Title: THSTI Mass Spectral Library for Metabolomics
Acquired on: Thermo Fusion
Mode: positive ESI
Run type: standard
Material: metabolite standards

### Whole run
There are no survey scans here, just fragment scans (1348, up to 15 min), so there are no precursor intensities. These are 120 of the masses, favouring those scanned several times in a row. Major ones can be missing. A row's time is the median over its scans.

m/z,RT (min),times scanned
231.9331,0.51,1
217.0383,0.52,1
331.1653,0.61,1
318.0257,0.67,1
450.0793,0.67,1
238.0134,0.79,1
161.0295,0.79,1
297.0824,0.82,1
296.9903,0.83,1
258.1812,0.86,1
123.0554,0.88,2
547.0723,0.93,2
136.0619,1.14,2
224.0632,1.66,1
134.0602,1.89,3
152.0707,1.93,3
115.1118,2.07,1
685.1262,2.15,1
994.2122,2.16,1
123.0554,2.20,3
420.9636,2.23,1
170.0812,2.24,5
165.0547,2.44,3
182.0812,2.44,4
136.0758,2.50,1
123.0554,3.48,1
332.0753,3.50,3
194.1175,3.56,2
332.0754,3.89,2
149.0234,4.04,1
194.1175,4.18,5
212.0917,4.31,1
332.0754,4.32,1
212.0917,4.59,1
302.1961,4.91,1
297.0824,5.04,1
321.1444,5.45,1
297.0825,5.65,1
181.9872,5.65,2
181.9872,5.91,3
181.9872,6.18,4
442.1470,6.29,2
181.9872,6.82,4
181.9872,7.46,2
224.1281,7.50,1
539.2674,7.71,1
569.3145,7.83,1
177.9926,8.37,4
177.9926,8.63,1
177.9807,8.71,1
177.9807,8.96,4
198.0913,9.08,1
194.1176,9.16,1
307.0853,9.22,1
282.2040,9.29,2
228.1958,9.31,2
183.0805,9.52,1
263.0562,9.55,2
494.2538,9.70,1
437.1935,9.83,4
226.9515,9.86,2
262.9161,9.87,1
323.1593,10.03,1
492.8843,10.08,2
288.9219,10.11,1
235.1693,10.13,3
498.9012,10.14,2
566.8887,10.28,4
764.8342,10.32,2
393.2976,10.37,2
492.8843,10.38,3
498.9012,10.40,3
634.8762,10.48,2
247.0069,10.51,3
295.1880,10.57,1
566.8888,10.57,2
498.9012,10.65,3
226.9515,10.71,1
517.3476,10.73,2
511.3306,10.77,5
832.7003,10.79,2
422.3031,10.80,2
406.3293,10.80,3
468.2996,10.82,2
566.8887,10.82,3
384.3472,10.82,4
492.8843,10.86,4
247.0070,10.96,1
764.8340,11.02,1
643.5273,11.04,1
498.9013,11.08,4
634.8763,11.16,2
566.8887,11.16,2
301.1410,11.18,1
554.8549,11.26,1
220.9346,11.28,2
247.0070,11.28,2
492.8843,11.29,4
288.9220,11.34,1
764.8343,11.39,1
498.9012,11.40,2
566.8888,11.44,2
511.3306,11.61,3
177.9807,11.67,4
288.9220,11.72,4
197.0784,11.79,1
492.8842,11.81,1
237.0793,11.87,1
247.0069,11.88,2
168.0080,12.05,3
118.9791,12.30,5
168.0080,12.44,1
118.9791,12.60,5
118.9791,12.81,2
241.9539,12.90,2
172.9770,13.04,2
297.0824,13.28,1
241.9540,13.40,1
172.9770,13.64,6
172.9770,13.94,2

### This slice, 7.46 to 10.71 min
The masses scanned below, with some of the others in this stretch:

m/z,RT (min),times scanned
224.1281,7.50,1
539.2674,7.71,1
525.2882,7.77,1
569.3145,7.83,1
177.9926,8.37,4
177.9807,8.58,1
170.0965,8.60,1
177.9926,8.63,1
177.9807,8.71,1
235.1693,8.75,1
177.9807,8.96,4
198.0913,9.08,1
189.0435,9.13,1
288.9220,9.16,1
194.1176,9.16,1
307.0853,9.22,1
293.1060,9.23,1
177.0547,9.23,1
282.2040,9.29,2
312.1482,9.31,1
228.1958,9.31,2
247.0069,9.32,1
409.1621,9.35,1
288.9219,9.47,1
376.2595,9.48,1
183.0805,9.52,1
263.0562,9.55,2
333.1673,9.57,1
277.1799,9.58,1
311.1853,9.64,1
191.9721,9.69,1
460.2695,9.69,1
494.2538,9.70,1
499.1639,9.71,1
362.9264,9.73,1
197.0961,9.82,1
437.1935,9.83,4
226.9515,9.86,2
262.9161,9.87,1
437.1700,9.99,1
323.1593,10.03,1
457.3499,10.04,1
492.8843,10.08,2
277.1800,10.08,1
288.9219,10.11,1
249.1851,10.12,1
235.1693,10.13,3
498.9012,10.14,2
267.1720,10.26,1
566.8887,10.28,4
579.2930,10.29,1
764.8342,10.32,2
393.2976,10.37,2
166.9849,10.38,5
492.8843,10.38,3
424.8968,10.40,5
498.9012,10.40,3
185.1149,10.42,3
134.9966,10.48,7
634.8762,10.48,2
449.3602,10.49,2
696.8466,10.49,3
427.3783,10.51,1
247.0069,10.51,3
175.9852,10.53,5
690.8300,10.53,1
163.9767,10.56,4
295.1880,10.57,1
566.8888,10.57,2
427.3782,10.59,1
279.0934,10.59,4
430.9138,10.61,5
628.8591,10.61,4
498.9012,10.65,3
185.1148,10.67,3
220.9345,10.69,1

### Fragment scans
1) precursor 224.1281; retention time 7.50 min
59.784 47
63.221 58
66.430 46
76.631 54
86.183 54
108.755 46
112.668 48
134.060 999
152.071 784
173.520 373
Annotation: The ion is C12H18NO3+. Likely class: Benzene and substituted derivatives.
Peaks: m/z 134.060 C8H8NO+ (loss of C4H10O2); m/z 152.071 C8H10NO2+ (loss of C4H8O)

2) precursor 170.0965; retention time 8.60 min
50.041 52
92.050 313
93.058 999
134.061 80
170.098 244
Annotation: The ion is C12H12N+. Likely class: Benzene and substituted derivatives. A better scan would help confirm this.
Peaks: m/z 92.050 C6H6N+ (loss of C6H6); m/z 93.058 C6H7N+•; m/z 170.098 C12H12N+ (precursor)

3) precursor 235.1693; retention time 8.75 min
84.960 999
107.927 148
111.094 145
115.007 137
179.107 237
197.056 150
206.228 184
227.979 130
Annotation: Likely formula C15H22O2 ([M+H]+, ion C15H23O2+). Much of the strong signal is not assigned to this ion.

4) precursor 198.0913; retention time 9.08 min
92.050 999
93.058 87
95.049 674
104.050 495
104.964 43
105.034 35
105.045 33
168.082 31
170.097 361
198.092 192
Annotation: The ion is C13H12NO+.
Peaks: m/z 92.050 C6H6N+; m/z 95.049 C6H7O+; m/z 104.050 C7H6N+ (loss of C6H6O); m/z 170.097 C12H12N+ (loss of CO); m/z 198.092 C13H12NO+ (precursor)

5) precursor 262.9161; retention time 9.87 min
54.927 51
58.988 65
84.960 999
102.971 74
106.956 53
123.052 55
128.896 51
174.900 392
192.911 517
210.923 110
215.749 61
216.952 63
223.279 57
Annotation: Likely inorganic or metal-containing ion.

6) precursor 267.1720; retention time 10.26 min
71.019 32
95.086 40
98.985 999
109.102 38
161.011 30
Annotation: [M+H]+ of C12H27O4P: Tributyl phosphate, CCCCOP(=O)(OCCCC)OCCCC. Likely class: Organic phosphoric acids and derivatives.
Ranked candidates for C12H27O4P [M+H]+: Tributyl phosphate, CCCCOP(=O)(OCCCC)OCCCC: 0.90; not listed: 0.10
Peaks: m/z 95.086 C7H11+; m/z 98.985 H4O4P+

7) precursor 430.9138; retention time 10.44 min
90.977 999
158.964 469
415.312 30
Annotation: Likely salt cluster ion.

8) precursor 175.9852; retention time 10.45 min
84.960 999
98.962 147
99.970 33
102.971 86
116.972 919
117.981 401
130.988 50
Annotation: Likely inorganic or metal-containing ion.

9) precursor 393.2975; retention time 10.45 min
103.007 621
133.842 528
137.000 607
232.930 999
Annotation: Best ion formula, uncertain: C22H42NaO4+. Much of the strong signal is not assigned to this ion.

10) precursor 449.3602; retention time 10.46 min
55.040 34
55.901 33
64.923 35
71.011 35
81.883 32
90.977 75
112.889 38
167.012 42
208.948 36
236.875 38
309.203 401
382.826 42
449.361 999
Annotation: Likely formula C26H50O4 ([M+Na]+, ion C26H50NaO4+). A better scan would help confirm this.
Ranked candidates for C26H50O4 [M+Na]+: bis(8-methylnonyl) hexanedioate, CC(C)CCCCCCCOC(=O)CCCCC(=O)OCCCCCCCC(C)C: 0.08; didecyl hexanedioate, CCCCCCCCCCOC(=O)CCCCC(=O)OCCCCCCCCCC: 0.04; bis(2-propylheptyl) hexanedioate, CCCCCC(CCC)COC(=O)CCCCC(=O)OCC(CCC)CCCCC: 0.03; not listed: 0.85
Peaks: m/z 309.203 C16H30NaO4+; m/z 449.361 C26H50NaO4+ (precursor)

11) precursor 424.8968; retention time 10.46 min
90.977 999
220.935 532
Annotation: Likely inorganic or metal-containing ion. A better scan would help confirm this.

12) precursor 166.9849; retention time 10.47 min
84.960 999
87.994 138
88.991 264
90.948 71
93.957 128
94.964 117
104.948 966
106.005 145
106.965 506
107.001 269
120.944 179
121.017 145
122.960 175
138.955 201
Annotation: Likely inorganic or metal-containing ion.

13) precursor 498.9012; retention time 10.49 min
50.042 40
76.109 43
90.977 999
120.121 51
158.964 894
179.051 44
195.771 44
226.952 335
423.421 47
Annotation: Likely salt cluster ion.

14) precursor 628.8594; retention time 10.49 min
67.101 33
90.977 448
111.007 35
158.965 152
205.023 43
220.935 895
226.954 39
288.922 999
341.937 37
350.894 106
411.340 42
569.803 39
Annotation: Likely inorganic or metal-containing ion.

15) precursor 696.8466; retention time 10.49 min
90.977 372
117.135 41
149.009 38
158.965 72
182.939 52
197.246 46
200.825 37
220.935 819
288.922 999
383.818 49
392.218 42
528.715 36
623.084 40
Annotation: Likely inorganic or metal-containing ion.

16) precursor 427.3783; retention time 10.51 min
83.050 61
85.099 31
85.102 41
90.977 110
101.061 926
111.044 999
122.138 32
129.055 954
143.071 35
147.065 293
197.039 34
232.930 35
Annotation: Likely formula C26H50O4 ([M+H]+, ion C26H51O4+). Likely class: Fatty Acyls.
Ranked candidates for C26H50O4 [M+H]+: bis(8-methylnonyl) hexanedioate, CC(C)CCCCCCCOC(=O)CCCCC(=O)OCCCCCCCC(C)C: 0.21; didecyl hexanedioate, CCCCCCCCCCOC(=O)CCCCC(=O)OCCCCCCCCCC: 0.08; bis(5-methyl-2-propan-2-ylhexyl) hexanedioate, CC(C)CCC(COC(=O)CCCCC(=O)OCC(CCC(C)C)C(C)C)C(C)C: 0.03; not listed: 0.68
Peaks: m/z 83.050 C5H7O+; m/z 85.102 C6H13+; m/z 101.061 C5H9O2+; m/z 111.044 C6H7O2+; m/z 129.055 C6H9O3+; m/z 147.065 C6H11O4+

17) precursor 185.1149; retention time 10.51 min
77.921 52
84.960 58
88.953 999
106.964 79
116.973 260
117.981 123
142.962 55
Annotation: Likely inorganic or metal-containing ion.

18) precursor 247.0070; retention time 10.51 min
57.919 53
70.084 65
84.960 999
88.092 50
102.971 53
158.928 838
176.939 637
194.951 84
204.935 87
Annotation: Likely inorganic or metal-containing ion.

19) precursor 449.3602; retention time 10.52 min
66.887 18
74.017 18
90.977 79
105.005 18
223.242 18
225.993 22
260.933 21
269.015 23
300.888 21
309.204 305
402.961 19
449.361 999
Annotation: Likely formula C26H50O4 ([M+Na]+, ion C26H50NaO4+). Likely class: Fatty Acyls. A better scan would help confirm this.
Ranked candidates for C26H50O4 [M+Na]+: bis(8-methylnonyl) hexanedioate, CC(C)CCCCCCCOC(=O)CCCCC(=O)OCCCCCCCC(C)C: 0.22; bis(2-propylheptyl) hexanedioate, CCCCCC(CCC)COC(=O)CCCCC(=O)OCC(CCC)CCCCC: 0.12; bis(2-ethyloctyl) hexanedioate, CCCCCCC(CC)COC(=O)CCCCC(=O)OCC(CC)CCCCCC: 0.04; bis(5-methyl-2-propan-2-ylhexyl) hexanedioate, CC(C)CCC(COC(=O)CCCCC(=O)OCC(CCC(C)C)C(C)C)C(C)C: 0.04; not listed: 0.58
Peaks: m/z 223.242 C16H31+; m/z 309.204 C16H30NaO4+; m/z 449.361 C26H50NaO4+ (precursor)

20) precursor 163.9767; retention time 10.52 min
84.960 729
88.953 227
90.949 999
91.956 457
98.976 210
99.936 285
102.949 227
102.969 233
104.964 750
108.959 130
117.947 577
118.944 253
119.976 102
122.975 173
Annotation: Likely inorganic or metal-containing ion.

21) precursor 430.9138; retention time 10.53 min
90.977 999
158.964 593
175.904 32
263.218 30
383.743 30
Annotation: Likely salt cluster ion.

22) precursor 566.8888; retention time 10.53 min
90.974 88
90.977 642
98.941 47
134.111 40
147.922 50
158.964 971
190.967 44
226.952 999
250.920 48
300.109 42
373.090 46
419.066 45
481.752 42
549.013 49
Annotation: Likely salt cluster ion.

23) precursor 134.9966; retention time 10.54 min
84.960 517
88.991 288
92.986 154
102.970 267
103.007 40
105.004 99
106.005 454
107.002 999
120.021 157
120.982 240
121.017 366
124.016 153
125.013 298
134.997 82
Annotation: Likely calcium adduct ion: CaC2H7O4+.

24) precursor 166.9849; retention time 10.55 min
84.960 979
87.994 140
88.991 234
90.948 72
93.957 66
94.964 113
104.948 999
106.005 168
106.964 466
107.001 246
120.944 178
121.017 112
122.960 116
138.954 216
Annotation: Likely inorganic or metal-containing ion.

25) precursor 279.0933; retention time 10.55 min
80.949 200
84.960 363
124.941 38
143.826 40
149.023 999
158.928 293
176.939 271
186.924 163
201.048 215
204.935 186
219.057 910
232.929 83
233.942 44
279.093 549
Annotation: The ion is C18H16OP+. Much of the strong signal is not assigned to this ion.

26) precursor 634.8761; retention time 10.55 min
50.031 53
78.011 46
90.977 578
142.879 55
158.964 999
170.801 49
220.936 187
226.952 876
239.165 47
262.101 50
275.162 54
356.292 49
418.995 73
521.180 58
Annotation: Likely salt cluster ion.

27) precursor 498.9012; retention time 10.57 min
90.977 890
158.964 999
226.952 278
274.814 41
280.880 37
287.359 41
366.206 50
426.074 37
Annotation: Likely salt cluster ion.

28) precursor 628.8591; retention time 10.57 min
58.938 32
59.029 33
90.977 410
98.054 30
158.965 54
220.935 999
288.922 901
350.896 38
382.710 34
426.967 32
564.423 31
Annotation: Likely inorganic or metal-containing ion.

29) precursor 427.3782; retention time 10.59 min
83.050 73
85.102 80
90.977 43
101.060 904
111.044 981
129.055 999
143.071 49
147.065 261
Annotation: Likely formula C26H50O4 ([M+H]+, ion C26H51O4+). Likely class: Fatty Acyls.
Ranked candidates for C26H50O4 [M+H]+: bis(8-methylnonyl) hexanedioate, CC(C)CCCCCCCOC(=O)CCCCC(=O)OCCCCCCCC(C)C: 0.21; didecyl hexanedioate, CCCCCCCCCCOC(=O)CCCCC(=O)OCCCCCCCCCC: 0.08; bis(5-methyl-2-propan-2-ylhexyl) hexanedioate, CC(C)CCC(COC(=O)CCCCC(=O)OCC(CCC(C)C)C(C)C)C(C)C: 0.03; not listed: 0.68
Peaks: m/z 83.050 C5H7O+; m/z 85.102 C6H13+; m/z 101.060 C5H9O2+; m/z 111.044 C6H7O2+; m/z 129.055 C6H9O3+; m/z 147.065 C6H11O4+

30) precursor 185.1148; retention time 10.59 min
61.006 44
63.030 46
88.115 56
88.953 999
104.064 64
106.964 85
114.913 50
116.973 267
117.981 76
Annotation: Likely inorganic or metal-containing ion.

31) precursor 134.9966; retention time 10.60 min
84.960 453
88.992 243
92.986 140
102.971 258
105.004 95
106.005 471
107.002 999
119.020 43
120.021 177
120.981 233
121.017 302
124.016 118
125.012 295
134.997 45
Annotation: Likely calcium adduct ion: CaC2H7O4+.

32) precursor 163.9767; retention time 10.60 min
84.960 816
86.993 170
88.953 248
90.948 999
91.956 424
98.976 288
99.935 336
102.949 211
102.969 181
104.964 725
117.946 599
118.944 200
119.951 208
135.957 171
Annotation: Likely inorganic or metal-containing ion.

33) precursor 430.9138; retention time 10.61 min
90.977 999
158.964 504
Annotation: Likely salt cluster ion.

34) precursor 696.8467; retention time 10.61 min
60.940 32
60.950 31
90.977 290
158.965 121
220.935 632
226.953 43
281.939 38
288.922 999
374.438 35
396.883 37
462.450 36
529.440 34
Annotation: Likely inorganic or metal-containing ion.

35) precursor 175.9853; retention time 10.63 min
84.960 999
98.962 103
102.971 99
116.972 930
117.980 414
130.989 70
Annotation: Likely inorganic or metal-containing ion.

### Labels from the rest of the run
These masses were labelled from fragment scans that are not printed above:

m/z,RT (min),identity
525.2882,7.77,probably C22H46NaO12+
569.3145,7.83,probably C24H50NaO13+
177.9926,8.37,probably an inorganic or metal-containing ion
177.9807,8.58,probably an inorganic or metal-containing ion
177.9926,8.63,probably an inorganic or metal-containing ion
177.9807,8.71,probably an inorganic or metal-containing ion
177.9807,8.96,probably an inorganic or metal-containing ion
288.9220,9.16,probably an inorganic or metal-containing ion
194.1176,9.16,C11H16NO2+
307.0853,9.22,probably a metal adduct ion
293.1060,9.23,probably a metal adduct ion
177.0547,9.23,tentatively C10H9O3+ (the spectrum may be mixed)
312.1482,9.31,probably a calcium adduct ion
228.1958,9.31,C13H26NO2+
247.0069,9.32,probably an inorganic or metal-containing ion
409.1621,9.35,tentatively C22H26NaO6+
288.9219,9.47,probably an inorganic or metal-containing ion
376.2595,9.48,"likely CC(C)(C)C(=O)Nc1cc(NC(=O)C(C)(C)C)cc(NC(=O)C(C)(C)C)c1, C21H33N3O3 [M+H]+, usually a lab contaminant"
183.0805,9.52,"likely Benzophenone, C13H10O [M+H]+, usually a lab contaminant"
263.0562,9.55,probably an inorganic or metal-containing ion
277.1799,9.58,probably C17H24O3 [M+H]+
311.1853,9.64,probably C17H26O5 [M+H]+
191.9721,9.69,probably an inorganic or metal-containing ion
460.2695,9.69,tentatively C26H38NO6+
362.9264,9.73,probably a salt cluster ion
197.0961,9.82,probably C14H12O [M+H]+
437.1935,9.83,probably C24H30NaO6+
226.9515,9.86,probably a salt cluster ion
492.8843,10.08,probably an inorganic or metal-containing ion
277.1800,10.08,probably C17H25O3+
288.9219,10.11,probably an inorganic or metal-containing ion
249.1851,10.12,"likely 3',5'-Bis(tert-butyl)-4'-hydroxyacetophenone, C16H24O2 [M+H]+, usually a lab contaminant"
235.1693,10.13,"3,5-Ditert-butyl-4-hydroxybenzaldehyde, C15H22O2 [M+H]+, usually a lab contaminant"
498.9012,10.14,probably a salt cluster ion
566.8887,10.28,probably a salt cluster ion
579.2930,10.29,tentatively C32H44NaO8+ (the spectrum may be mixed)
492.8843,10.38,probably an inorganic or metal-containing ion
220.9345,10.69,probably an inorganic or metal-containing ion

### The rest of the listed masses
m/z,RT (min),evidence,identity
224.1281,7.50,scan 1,C12H18NO3+
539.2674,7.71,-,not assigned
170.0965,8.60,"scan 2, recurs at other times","probably C12H12N+ (perhaps background, or a peak's tail)"
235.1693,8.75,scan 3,probably C15H22O2 [M+H]+ (the spectrum may be mixed)
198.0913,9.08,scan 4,C13H12NO+
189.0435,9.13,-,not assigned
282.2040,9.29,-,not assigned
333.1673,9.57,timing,probably [M+Na]+ of the molecule that gives 311.1853 (C17H26O5)
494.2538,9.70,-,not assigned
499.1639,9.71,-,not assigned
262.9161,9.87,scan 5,probably an inorganic or metal-containing ion
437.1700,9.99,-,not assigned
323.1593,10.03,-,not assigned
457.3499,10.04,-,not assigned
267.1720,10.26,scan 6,"Tributyl phosphate, C12H27O4P [M+H]+, usually a lab contaminant"
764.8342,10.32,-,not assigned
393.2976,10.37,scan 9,tentatively C22H42NaO4+ (the spectrum may be mixed)
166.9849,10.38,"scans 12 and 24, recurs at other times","probably an inorganic or metal-containing ion (perhaps background, or a peak's tail)"
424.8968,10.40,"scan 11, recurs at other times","probably an inorganic or metal-containing ion (perhaps background, or a peak's tail)"
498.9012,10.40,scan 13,probably a salt cluster ion
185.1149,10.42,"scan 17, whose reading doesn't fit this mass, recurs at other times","not assigned (perhaps background, or a peak's tail)"
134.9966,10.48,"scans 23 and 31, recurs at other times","probably a calcium adduct ion (perhaps background, or a peak's tail)"
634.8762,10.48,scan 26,probably a salt cluster ion
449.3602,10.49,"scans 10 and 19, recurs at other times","probably C26H50O4 [M+Na]+ (perhaps background, or a peak's tail)"
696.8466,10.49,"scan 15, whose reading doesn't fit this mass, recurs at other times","not assigned (perhaps background, or a peak's tail)"
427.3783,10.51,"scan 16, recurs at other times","probably C26H50O4 [M+H]+ (perhaps background, or a peak's tail)"
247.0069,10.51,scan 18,probably an inorganic or metal-containing ion
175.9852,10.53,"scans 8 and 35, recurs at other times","probably an inorganic or metal-containing ion (perhaps background, or a peak's tail)"
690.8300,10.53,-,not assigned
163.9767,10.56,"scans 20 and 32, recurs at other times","probably an inorganic or metal-containing ion (perhaps background, or a peak's tail)"
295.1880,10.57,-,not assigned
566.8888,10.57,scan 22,probably a salt cluster ion
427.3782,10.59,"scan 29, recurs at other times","probably C26H50O4 [M+H]+ (perhaps background, or a peak's tail)"
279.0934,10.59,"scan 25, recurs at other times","probably C18H16OP+ (the spectrum may be mixed) (perhaps background, or a peak's tail)"
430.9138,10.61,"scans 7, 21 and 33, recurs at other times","probably a salt cluster ion (perhaps background, or a peak's tail)"
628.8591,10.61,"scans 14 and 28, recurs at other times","probably an inorganic or metal-containing ion (perhaps background, or a peak's tail)"
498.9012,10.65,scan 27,probably a salt cluster ion
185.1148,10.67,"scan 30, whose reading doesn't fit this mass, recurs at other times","not assigned (perhaps background, or a peak's tail)"

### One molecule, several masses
- At 9.64 min, 2 masses probably come from one molecule, C17H26O5: 311.1853 [M+H]+ and 333.1673 [M+Na]+.